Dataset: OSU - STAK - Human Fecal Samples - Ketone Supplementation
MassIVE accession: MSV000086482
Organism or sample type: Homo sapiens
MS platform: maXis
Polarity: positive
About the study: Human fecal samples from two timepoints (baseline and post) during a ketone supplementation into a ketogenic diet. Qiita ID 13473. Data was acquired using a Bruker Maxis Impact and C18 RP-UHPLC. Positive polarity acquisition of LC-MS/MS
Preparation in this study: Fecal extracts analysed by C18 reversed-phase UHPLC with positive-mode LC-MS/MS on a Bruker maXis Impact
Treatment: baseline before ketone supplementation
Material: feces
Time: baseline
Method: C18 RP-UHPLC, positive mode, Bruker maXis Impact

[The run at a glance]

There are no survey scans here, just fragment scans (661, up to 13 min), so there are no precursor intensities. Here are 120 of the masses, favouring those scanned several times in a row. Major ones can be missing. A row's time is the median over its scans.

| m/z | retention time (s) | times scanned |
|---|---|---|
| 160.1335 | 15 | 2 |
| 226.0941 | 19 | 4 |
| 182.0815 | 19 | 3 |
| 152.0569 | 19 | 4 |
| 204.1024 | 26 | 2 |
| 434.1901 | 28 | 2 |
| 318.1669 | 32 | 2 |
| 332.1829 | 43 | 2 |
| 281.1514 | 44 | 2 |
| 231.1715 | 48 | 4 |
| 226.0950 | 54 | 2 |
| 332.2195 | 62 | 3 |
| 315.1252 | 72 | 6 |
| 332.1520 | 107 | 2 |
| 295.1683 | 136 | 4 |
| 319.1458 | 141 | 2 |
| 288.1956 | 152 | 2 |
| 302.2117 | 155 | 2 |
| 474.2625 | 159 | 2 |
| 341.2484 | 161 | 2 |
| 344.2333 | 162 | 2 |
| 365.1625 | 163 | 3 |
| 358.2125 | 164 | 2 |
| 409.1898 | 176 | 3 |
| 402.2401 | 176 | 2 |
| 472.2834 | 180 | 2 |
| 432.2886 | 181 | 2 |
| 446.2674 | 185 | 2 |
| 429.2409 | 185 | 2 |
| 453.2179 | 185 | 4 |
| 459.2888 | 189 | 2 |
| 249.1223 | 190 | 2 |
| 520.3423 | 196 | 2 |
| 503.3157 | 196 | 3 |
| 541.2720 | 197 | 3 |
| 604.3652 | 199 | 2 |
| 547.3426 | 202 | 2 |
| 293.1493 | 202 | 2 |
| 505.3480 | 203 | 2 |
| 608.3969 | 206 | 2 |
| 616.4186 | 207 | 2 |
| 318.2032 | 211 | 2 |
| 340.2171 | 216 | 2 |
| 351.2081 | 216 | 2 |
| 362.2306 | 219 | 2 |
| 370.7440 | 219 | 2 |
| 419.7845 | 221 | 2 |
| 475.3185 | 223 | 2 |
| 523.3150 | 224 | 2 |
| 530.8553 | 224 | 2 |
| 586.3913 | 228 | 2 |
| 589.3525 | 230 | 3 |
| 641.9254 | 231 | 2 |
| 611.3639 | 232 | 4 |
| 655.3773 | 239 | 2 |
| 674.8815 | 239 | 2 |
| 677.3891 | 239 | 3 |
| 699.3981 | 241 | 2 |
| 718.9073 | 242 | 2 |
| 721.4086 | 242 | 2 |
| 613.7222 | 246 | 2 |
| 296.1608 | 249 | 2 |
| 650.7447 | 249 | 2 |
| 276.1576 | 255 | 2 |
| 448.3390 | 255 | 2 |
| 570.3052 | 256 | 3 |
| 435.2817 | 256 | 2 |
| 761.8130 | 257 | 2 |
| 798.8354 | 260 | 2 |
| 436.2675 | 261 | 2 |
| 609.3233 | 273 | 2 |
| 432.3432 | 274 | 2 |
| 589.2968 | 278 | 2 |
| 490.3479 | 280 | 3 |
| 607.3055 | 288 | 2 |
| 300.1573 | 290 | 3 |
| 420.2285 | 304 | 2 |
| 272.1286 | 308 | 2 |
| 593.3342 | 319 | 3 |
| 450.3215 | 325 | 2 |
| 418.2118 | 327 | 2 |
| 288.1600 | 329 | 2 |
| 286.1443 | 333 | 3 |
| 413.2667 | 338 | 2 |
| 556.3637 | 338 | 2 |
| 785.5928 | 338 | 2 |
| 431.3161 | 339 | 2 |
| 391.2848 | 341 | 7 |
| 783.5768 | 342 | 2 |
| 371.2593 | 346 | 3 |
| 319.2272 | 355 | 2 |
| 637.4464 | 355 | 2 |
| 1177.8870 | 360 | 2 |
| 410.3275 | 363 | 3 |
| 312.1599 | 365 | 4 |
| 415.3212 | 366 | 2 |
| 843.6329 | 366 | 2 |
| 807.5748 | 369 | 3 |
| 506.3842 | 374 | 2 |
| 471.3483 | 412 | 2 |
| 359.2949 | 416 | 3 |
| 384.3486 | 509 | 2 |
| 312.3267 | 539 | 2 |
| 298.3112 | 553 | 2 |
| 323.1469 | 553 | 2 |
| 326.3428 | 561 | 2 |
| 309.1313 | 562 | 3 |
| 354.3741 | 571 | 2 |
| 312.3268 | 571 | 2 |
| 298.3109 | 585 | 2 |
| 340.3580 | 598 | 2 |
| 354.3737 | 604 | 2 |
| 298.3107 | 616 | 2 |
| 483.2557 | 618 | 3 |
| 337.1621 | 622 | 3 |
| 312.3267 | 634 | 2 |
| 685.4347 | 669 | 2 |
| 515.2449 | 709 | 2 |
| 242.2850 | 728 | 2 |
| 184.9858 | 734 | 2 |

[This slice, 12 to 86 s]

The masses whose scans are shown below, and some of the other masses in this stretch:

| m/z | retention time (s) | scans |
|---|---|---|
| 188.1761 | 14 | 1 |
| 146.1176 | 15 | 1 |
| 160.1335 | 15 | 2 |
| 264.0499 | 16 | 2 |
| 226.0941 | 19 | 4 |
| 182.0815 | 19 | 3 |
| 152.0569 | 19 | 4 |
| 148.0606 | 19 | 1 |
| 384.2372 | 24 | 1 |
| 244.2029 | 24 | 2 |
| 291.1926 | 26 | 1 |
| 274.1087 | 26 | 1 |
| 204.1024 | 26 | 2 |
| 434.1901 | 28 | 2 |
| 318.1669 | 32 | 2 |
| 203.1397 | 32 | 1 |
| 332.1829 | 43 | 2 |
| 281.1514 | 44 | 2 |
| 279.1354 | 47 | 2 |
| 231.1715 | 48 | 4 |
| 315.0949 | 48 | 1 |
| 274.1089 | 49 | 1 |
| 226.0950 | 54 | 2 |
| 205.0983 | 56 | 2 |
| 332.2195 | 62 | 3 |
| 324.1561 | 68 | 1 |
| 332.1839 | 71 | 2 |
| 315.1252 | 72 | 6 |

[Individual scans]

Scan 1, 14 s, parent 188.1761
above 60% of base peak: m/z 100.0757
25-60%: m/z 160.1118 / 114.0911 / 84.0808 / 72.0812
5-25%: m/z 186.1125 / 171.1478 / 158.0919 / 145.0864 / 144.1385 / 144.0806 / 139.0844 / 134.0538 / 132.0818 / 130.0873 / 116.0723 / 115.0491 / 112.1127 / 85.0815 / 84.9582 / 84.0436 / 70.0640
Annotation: Tentatively N1-Acetylspermidine, CC(=O)NCCCNCCCCN or a related isomer (C9H21N3O, [M+H]+). Estimated probability 0.58.
Structure candidates for C9H21N3O [M+H]+, most likely first: 0.28 N1-Acetylspermidine, CC(=O)NCCCNCCCCN; 0.06 N8-Acetylspermidine, CC(=O)NCCCCNCCCN; 0.66 something else
Peak assignments: m/z 171.1478 C9H19N2O+ (NH3 lost); m/z 144.1385 C8H18NO+ (CH4N2 lost); m/z 114.0911 C6H12NO+ (C3H10N2 lost); m/z 112.1127 C7H14N+ (C2H8N2O lost); m/z 100.0757 C5H10NO+ (C4H12N2 lost); m/z 84.0808 C5H10N+; m/z 84.0436 C4H6NO+; m/z 72.0812 C4H10N+; m/z 70.0640 C4H8N+

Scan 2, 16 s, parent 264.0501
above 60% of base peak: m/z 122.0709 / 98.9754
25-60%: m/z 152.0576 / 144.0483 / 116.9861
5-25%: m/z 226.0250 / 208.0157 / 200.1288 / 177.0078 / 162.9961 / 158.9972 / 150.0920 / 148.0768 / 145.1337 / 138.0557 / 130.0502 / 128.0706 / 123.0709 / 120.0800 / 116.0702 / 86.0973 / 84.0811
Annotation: Best ion formula, uncertain: C8H11KN5O3+. This ion alone may not settle the call. Some main peaks are unassigned, so the spectrum may be mixed.

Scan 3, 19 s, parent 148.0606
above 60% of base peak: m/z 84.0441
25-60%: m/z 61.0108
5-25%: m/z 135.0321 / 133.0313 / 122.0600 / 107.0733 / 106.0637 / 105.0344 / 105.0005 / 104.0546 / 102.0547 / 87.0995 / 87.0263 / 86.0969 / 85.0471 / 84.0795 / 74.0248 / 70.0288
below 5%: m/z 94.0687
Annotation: C5H10NO4+; most likely C5H9NO4 as [M+H]+. No structure assigned.

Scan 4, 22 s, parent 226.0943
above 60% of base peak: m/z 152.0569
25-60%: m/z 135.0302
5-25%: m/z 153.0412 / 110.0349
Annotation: Level 2: Acyclovir | C8H11N5O3 | [M+H]+ | Nc1nc2c(ncn2COCCO)c(=O)[nH]1. Class: Imidazopyrimidines.
Peak assignments: m/z 153.0412 C5H5N4O2+ (C3H7NO lost); m/z 152.0569 C5H6N5O+ protonated guanine; m/z 135.0302 C5H3N4O+ (C3H9NO2 lost); m/z 110.0349 C4H4N3O+

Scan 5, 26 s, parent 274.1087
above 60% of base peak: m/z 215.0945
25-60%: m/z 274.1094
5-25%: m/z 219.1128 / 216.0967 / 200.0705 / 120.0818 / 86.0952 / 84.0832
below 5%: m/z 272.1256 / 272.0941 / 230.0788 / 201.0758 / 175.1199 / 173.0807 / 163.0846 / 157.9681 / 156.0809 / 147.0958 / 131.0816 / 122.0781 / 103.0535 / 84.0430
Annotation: Best ion formula, uncertain: C15H16NO4+. Estimated probability 0.58.
Peak assignments: m/z 274.1094 C15H16NO4+ (precursor); m/z 215.0945 C13H13NO2+•; m/z 200.0705 C12H10NO2+ (C3H6O2 lost); m/z 156.0809 C11H10N+; m/z 103.0535 C8H7+

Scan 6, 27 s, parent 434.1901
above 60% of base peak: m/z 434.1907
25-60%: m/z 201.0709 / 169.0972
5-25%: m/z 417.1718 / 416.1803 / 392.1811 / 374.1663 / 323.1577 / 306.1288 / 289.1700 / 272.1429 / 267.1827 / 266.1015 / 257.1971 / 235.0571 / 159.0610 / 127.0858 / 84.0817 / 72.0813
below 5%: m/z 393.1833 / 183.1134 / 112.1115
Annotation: C17H32N5O4S2+; most likely C17H31N5O4S2 as [M+H]+. No structure assigned. Estimated probability 0.84. Class: Carboxylic acids and derivatives.
Peak assignments: m/z 434.1907 C17H32N5O4S2+ (precursor); m/z 416.1803 C17H30N5O3S2+ (H2O lost); m/z 374.1663 C15H28N5O2S2+ (C2H4O2 lost); m/z 306.1288 C12H24N3O2S2+; m/z 272.1429 C12H22N3O2S+; m/z 266.1015 C14H20NS2+; m/z 257.1971 C12H25N4O2+; m/z 183.1134 C9H15N2O2+; m/z 169.0972 C8H13N2O2+; m/z 127.0858 C6H11N2O+; m/z 112.1115 C7H14N+; m/z 84.0817 C5H10N+; m/z 72.0813 C4H10N+

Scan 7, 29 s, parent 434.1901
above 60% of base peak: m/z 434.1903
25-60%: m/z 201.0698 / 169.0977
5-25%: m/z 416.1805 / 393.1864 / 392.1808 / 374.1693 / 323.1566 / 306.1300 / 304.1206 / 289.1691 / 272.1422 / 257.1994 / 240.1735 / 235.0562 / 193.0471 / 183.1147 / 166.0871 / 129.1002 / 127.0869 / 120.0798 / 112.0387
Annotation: C17H32N5O4S2+; most likely C17H31N5O4S2 as [M+H]+. No structure assigned. A better scan would help confirm this. Estimated probability 0.81.
Peak assignments: m/z 434.1903 C17H32N5O4S2+ (precursor); m/z 416.1805 C17H30N5O3S2+ (H2O lost); m/z 374.1693 C15H28N5O2S2+ (C2H4O2 lost); m/z 323.1566 C12H27N4O2S2+; m/z 306.1300 C12H24N3O2S2+; m/z 304.1206 C14H18N5OS+; m/z 289.1691 C12H25N4O2S+; m/z 272.1422 C12H22N3O2S+; m/z 193.0471 C6H13N2OS2+; m/z 169.0977 C8H13N2O2+; m/z 166.0871 C9H12NO2+; m/z 127.0869 C6H11N2O+; m/z 120.0798 C8H10N+; m/z 112.0387 C5H6NO2+

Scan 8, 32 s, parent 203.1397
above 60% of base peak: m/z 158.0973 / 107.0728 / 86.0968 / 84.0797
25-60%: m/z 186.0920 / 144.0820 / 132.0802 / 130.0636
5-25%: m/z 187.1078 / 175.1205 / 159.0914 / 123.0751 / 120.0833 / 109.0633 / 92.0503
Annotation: Best ion formula, uncertain: C9H19N2O3+. A better scan would help confirm this. Estimated probability 0.83.
Peak assignments: m/z 187.1078 C8H15N2O3+ (CH4 lost); m/z 132.0802 C9H10N+; m/z 123.0751 C3H11N2O3+ (C6H8 lost); m/z 107.0728 C7H9N+•; m/z 92.0503 C6H6N+; m/z 86.0968 C5H12N+; m/z 84.0797 C5H10N+

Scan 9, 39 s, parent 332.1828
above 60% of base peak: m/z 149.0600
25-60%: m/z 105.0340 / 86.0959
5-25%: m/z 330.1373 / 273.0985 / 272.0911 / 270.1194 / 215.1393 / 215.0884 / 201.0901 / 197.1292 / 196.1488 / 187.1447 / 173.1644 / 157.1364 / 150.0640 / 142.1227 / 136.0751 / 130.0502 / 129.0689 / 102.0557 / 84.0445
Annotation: By mass alone: 130.0502 C5H8NO3+, 129.0689 C10H9+, 102.0557 C4H8NO2+, 86.0959 C5H12N+, 84.0445 C4H6NO+. Possible markers: 86.0959 (leucine or isoleucine immonium). Ranked ion formulas (unconfirmed): C14H26N3O6+, score 0.09.

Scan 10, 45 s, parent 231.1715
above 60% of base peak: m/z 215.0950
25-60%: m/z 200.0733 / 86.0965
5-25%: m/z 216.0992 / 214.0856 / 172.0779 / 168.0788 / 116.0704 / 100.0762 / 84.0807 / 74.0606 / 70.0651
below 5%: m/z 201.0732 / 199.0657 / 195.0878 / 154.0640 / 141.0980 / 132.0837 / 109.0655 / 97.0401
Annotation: Composition C11H23N2O3+; not identified further. A better scan would help confirm this. Some main peaks are unassigned, so the spectrum may be mixed.

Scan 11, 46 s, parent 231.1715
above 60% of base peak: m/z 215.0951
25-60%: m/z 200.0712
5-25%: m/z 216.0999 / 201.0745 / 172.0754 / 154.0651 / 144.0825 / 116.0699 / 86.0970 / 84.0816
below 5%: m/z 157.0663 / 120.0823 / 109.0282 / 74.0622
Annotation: Composition C11H23N2O3+; not identified further. A better scan would help confirm this. Some main peaks are unassigned, so the spectrum may be mixed.

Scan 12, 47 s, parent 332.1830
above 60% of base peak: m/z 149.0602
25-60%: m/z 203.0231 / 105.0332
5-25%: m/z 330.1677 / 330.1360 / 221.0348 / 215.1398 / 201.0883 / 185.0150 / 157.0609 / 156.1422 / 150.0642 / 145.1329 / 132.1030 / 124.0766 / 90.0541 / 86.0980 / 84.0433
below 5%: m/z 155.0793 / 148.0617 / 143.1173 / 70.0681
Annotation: By mass alone: 124.0766 C7H10NO+, 90.0541 C3H8NO2+.

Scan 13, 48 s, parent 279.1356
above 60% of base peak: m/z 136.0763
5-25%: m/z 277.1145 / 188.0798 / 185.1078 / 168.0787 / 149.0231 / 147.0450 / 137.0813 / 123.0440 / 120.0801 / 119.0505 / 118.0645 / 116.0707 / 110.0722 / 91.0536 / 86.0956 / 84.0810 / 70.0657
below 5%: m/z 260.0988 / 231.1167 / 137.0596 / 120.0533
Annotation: C14H19N2O4+; most likely C14H18N2O4 as [M+H]+. No structure assigned. Estimated probability 0.79.
Peak assignments: m/z 185.1078 C12H13N2+ (C2H6O4 lost); m/z 149.0231 C8H5O3+; m/z 137.0596 C8H9O2+; m/z 136.0763 C8H10NO+; m/z 123.0440 C7H7O2+; m/z 120.0801 C8H10N+; m/z 118.0645 C8H8N+; m/z 116.0707 C5H10NO2+; m/z 91.0536 C7H7+; m/z 86.0956 C5H12N+; m/z 84.0810 C5H10N+; m/z 70.0657 C4H8N+

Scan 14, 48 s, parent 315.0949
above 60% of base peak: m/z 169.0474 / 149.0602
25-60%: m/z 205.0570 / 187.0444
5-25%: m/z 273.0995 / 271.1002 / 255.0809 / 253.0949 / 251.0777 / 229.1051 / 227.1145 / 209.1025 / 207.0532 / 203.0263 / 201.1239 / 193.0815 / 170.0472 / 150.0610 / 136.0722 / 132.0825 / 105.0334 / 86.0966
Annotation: By mass alone: 86.0966 C5H12N+.

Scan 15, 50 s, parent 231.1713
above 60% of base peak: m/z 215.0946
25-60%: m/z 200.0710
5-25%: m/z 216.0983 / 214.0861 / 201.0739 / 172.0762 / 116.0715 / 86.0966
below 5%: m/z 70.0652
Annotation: Composition C11H23N2O3+; not identified further. A better scan would help confirm this. Some main peaks are unassigned, so the spectrum may be mixed.

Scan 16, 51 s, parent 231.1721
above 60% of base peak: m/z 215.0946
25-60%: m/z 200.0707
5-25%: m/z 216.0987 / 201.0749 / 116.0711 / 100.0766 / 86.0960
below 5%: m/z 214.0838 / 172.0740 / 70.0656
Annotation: Composition C11H23N2O3+; not identified further. A better scan would help confirm this. Some main peaks are unassigned, so the spectrum may be mixed.

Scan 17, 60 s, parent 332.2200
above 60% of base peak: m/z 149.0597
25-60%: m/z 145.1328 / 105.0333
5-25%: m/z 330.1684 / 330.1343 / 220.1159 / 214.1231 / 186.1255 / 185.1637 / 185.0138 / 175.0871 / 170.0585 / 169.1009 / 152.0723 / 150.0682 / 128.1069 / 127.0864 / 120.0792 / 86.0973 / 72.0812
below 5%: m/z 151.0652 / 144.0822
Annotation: Best ion formula, uncertain: C15H30N3O5+. Estimated probability 0.54.
Peak assignments: m/z 220.1159 C9H18NO5+; m/z 214.1231 C14H16NO+; m/z 185.1637 C10H21N2O+; m/z 175.0871 C10H11N2O+; m/z 169.1009 C13H13+; m/z 149.0597 C9H9O2+; m/z 145.1328 C7H17N2O+; m/z 128.1069 C7H14NO+; m/z 127.0864 C6H11N2O+; m/z 105.0333 C7H5O+; m/z 86.0973 C5H12N+; m/z 72.0812 C4H10N+

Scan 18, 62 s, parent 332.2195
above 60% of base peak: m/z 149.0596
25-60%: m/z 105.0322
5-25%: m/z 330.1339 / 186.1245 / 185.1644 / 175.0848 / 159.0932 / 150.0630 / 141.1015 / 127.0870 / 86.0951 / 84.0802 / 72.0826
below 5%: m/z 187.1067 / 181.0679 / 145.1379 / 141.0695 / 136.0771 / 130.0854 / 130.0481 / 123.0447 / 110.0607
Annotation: Best ion formula, uncertain: C15H30N3O5+. Estimated probability 0.54.
Peak assignments: m/z 185.1644 C10H21N2O+; m/z 149.0596 C9H9O2+; m/z 141.1015 C7H13N2O+; m/z 141.0695 C11H9+; m/z 130.0854 C6H12NO2+; m/z 127.0870 C6H11N2O+; m/z 123.0447 C7H7O2+; m/z 86.0951 C5H12N+; m/z 84.0802 C5H10N+

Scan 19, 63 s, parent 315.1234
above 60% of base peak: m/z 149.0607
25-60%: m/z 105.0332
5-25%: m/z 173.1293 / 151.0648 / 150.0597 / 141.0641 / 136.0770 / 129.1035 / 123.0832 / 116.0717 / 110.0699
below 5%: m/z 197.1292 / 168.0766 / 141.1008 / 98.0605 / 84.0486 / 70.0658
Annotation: Best ion formula, uncertain: C18H19O5+. A better scan would help confirm this.

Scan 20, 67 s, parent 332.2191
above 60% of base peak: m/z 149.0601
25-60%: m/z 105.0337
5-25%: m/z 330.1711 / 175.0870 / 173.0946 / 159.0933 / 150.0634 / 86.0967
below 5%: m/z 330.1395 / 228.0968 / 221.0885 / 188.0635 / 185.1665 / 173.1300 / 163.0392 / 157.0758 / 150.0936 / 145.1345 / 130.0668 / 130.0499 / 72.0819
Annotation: Best ion formula, uncertain: C15H30N3O5+. This ion alone may not settle the call. Estimated probability 0.71.
Peak assignments: m/z 175.0870 C10H11N2O+; m/z 149.0601 C9H9O2+; m/z 105.0337 C7H5O+; m/z 86.0967 C5H12N+

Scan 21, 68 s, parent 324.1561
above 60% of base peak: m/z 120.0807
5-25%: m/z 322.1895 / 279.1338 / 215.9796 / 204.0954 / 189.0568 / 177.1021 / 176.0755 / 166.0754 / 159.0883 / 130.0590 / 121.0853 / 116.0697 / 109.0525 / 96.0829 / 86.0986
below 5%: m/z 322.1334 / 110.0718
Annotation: By mass alone: 120.0807 C8H10N+, 116.0697 C5H10NO2+. Possible markers: 120.0807 (phenylalanine immonium). Ranked ion formulas (unconfirmed): C15H22N3O5+, score 0.22.

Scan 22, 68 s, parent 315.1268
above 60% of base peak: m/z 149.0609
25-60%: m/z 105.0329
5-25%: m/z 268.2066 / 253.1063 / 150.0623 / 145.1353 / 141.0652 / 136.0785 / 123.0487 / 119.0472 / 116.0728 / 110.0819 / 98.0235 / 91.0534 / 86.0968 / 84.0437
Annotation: By mass alone: 141.0652 C6H9N2O2+, 98.0235 C4H4NO2+, 91.0534 C7H7+, 86.0968 C5H12N+, 84.0437 C4H6NO+.

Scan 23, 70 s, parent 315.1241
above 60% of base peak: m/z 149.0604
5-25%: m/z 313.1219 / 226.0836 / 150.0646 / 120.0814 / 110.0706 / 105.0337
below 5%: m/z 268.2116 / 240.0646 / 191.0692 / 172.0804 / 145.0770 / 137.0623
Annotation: [M+H]+ of C18H18O5; best candidate, uncertain: Diethylene glycol dibenzoate, O=C(OCCOCCOC(=O)c1ccccc1)c1ccccc1. A better scan would help confirm this. Estimated probability 0.55.
Structure candidates for C18H18O5 [M+H]+, most likely first: 0.55 Diethylene glycol dibenzoate, O=C(OCCOCCOC(=O)c1ccccc1)c1ccccc1; 0.45 something else
Peak assignments: m/z 191.0692 C11H11O3+; m/z 149.0604 C9H9O2+; m/z 105.0337 C7H5O+

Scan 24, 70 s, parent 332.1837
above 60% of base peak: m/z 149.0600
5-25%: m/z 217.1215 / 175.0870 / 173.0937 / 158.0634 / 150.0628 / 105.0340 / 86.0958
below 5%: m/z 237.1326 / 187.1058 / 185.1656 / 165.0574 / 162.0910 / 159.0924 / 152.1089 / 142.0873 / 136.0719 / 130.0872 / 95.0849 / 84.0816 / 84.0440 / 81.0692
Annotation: C14H26N3O6+; most likely C14H25N3O6 as [M+H]+. No structure assigned. A better scan would help confirm this. Estimated probability 0.82.
Peak assignments: m/z 175.0870 C10H11N2O+; m/z 159.0924 C10H11N2+; m/z 149.0600 C9H9O2+; m/z 136.0719 C3H10N3O3+; m/z 105.0340 C7H5O+; m/z 86.0958 C5H12N+; m/z 84.0816 C5H10N+; m/z 84.0440 C4H6NO+

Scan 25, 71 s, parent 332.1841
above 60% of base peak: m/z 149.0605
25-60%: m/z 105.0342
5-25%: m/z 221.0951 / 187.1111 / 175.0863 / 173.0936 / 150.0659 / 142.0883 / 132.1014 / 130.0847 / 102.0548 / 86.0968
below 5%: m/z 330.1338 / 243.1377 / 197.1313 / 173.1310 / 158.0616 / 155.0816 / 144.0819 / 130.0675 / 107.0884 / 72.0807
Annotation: C14H26N3O6+; most likely C14H25N3O6 as [M+H]+. No structure assigned. A better scan would help confirm this. Estimated probability 0.82.
Peak assignments: m/z 187.1111 C13H15O+; m/z 175.0863 C10H11N2O+; m/z 173.0936 C10H11N3+•; m/z 155.0816 C7H11N2O2+; m/z 149.0605 C9H9O2+; m/z 132.1014 C6H14NO2+; m/z 105.0342 C7H5O+; m/z 102.0548 C4H8NO2+; m/z 86.0968 C5H12N+; m/z 72.0807 C4H10N+

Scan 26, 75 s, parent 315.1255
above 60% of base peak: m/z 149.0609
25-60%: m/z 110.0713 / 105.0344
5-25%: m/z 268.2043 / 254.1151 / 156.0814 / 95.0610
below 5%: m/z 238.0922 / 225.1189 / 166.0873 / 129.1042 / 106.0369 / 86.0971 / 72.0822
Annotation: Best ion formula, uncertain: C18H19O5+.

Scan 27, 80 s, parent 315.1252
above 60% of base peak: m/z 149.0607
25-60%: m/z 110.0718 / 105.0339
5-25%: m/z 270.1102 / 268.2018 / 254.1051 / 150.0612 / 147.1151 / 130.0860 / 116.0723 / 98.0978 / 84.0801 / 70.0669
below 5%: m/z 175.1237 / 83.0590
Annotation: Best ion formula, uncertain: C18H19O5+. A better scan would help confirm this.

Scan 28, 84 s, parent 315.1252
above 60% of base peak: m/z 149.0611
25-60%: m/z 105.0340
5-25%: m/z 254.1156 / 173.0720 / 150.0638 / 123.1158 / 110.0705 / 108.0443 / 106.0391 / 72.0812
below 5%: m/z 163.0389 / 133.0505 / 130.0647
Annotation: Best ion formula, uncertain: C18H19O5+. A better scan would help confirm this.

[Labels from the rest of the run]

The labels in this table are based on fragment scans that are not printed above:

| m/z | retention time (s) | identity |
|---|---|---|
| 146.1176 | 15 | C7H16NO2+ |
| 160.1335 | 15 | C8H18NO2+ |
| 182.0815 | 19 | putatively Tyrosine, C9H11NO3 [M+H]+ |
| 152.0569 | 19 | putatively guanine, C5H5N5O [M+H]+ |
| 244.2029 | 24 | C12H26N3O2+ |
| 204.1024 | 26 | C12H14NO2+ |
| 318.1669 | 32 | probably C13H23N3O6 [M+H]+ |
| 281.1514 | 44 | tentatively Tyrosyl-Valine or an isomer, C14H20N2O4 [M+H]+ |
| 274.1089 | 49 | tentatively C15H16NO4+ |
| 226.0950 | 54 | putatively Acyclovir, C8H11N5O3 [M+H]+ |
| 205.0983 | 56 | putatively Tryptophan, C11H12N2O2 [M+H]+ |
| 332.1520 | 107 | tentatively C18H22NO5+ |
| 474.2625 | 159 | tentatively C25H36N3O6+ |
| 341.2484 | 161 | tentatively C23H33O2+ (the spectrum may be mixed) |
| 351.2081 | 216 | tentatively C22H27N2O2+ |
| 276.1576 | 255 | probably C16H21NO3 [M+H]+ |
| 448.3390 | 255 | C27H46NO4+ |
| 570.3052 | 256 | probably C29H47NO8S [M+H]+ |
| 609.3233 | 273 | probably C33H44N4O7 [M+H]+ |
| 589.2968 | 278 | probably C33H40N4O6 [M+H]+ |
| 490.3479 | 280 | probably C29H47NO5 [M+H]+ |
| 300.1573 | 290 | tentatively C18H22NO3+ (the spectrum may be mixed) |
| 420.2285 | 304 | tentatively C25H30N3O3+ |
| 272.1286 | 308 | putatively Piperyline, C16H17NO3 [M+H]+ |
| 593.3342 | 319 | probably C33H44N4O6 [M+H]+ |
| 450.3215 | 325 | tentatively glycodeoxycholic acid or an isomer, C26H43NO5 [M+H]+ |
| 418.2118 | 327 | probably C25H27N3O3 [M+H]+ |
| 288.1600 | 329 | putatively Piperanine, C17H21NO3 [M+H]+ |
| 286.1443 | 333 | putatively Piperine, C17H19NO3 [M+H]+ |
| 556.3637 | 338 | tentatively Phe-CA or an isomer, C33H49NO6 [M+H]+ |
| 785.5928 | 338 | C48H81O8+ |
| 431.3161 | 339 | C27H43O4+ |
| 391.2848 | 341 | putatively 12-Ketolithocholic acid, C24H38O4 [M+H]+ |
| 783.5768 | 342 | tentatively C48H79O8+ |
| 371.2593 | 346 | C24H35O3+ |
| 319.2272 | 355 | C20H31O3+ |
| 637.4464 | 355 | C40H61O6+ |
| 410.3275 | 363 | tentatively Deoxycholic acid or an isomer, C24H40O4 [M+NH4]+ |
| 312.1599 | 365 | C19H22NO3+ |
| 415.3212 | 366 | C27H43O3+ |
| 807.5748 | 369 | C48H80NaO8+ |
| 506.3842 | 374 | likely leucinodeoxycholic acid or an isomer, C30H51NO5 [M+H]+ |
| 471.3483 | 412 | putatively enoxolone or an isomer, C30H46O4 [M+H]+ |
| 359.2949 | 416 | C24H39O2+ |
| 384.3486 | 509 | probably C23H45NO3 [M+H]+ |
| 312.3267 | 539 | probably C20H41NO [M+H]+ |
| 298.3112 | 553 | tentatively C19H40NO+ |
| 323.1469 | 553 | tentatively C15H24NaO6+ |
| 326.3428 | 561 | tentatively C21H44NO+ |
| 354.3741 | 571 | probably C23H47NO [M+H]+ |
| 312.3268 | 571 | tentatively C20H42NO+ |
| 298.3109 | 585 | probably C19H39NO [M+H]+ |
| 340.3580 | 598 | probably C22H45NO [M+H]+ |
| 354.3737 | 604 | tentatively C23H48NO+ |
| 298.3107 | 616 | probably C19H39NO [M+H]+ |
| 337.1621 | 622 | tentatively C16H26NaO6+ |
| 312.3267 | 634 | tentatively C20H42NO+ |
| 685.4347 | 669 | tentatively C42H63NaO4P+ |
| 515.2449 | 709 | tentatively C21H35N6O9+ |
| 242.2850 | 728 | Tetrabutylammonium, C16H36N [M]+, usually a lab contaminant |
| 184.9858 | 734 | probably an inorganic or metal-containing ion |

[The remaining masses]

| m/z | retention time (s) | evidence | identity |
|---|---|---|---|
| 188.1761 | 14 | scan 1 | tentatively N1-Acetylspermidine or an isomer, C9H21N3O [M+H]+ |
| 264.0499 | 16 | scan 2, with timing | probably [M+K]+ of the molecule that gives 226.0941 (putatively Acyclovir) |
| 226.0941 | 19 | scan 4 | putatively Acyclovir, C8H11N5O3 [M+H]+ |
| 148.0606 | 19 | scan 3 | probably C5H9NO4 [M+H]+ |
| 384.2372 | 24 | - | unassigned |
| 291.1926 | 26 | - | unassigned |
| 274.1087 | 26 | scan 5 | tentatively C15H16NO4+ |
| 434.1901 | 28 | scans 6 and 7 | probably C17H31N5O4S2 [M+H]+ |
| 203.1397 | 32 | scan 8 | tentatively C9H19N2O3+ |
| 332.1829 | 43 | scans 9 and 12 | unassigned |
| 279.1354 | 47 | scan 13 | probably C14H18N2O4 [M+H]+ |
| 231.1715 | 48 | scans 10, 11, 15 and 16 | probably C11H23N2O3+ (the spectrum may be mixed) |
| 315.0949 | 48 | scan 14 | unassigned |
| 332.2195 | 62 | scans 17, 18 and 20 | tentatively C15H30N3O5+ |
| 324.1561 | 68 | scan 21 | unassigned |
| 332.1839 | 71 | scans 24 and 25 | probably C14H25N3O6 [M+H]+ |
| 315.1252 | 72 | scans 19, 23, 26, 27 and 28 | tentatively Diethylene glycol dibenzoate, C18H18O5 [M+H]+, usually a lab contaminant |
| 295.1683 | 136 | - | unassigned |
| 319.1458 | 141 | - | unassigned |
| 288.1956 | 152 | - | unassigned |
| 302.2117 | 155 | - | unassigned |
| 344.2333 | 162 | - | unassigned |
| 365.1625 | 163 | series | likely an ethoxylated polymer, one of a series 44.026 Da apart in neutral mass |
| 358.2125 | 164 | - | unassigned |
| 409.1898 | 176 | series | likely an ethoxylated polymer, one of a series 44.026 Da apart in neutral mass |
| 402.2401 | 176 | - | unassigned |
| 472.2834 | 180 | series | likely an ethoxylated polymer, one of a series 44.026 Da apart in neutral mass |
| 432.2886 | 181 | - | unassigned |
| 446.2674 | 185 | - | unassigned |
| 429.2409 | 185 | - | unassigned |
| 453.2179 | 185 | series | likely an ethoxylated polymer, one of a series 44.026 Da apart in neutral mass |
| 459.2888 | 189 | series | likely an ethoxylated polymer, one of a series 44.026 Da apart in neutral mass |
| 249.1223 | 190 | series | likely an ethoxylated polymer, one of a series 44.026 Da apart in neutral mass |
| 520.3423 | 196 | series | likely an ethoxylated polymer, one of a series 44.026 Da apart in neutral mass |
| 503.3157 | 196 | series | likely an ethoxylated polymer, one of a series 44.026 Da apart in neutral mass |
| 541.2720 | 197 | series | likely an ethoxylated polymer, one of a series 44.026 Da apart in neutral mass |
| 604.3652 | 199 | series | likely an ethoxylated polymer, one of a series 44.026 Da apart in neutral mass |
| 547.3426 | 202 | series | likely an ethoxylated polymer, one of a series 44.026 Da apart in neutral mass |
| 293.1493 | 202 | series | likely an ethoxylated polymer, one of a series 44.026 Da apart in neutral mass |
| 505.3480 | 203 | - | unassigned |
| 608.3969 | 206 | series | likely an ethoxylated polymer, one of a series 44.026 Da apart in neutral mass |
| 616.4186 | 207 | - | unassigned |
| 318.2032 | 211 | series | likely an ethoxylated polymer, one of a series 44.026 Da apart in neutral mass |
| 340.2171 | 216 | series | likely an ethoxylated polymer, one of a series 44.026 Da apart in neutral mass |
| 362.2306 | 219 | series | likely an ethoxylated polymer, one of a series 44.026 Da apart in neutral mass |
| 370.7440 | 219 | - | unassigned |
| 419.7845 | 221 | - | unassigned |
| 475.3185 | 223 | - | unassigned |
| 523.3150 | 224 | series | likely an ethoxylated polymer, one of a series 44.026 Da apart in neutral mass |
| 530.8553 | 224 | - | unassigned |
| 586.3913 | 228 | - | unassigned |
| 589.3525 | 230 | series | likely an ethoxylated polymer, one of a series 44.026 Da apart in neutral mass |
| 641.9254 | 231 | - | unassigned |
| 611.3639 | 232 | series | likely an ethoxylated polymer, one of a series 44.026 Da apart in neutral mass |
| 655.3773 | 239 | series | likely an ethoxylated polymer, one of a series 44.026 Da apart in neutral mass |
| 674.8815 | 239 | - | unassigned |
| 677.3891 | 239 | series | likely an ethoxylated polymer, one of a series 44.026 Da apart in neutral mass |
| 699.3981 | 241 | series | likely an ethoxylated polymer, one of a series 44.026 Da apart in neutral mass |
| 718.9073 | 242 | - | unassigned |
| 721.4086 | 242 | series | likely an ethoxylated polymer, one of a series 44.026 Da apart in neutral mass |
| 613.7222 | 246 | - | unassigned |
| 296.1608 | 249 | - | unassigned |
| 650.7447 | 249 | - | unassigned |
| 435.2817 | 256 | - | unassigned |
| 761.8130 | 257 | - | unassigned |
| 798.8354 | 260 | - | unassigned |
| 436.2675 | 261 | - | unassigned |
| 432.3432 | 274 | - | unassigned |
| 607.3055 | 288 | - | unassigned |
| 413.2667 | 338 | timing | probably [M+Na]+ of the molecule that gives 391.2848 (putatively 12-Ketolithocholic acid) |
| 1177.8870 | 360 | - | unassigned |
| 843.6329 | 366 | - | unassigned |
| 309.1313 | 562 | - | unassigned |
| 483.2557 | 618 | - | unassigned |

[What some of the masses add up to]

- At 19 s, 2 masses probably come from one molecule, putatively Acyclovir (C8H11N5O3): 226.0941 [M+H]+ and 264.0499 [M+K]+.
- At 341 s, 2 masses probably come from one molecule, putatively 12-Ketolithocholic acid (C24H38O4): 391.2848 [M+H]+ and 413.2667 [M+Na]+.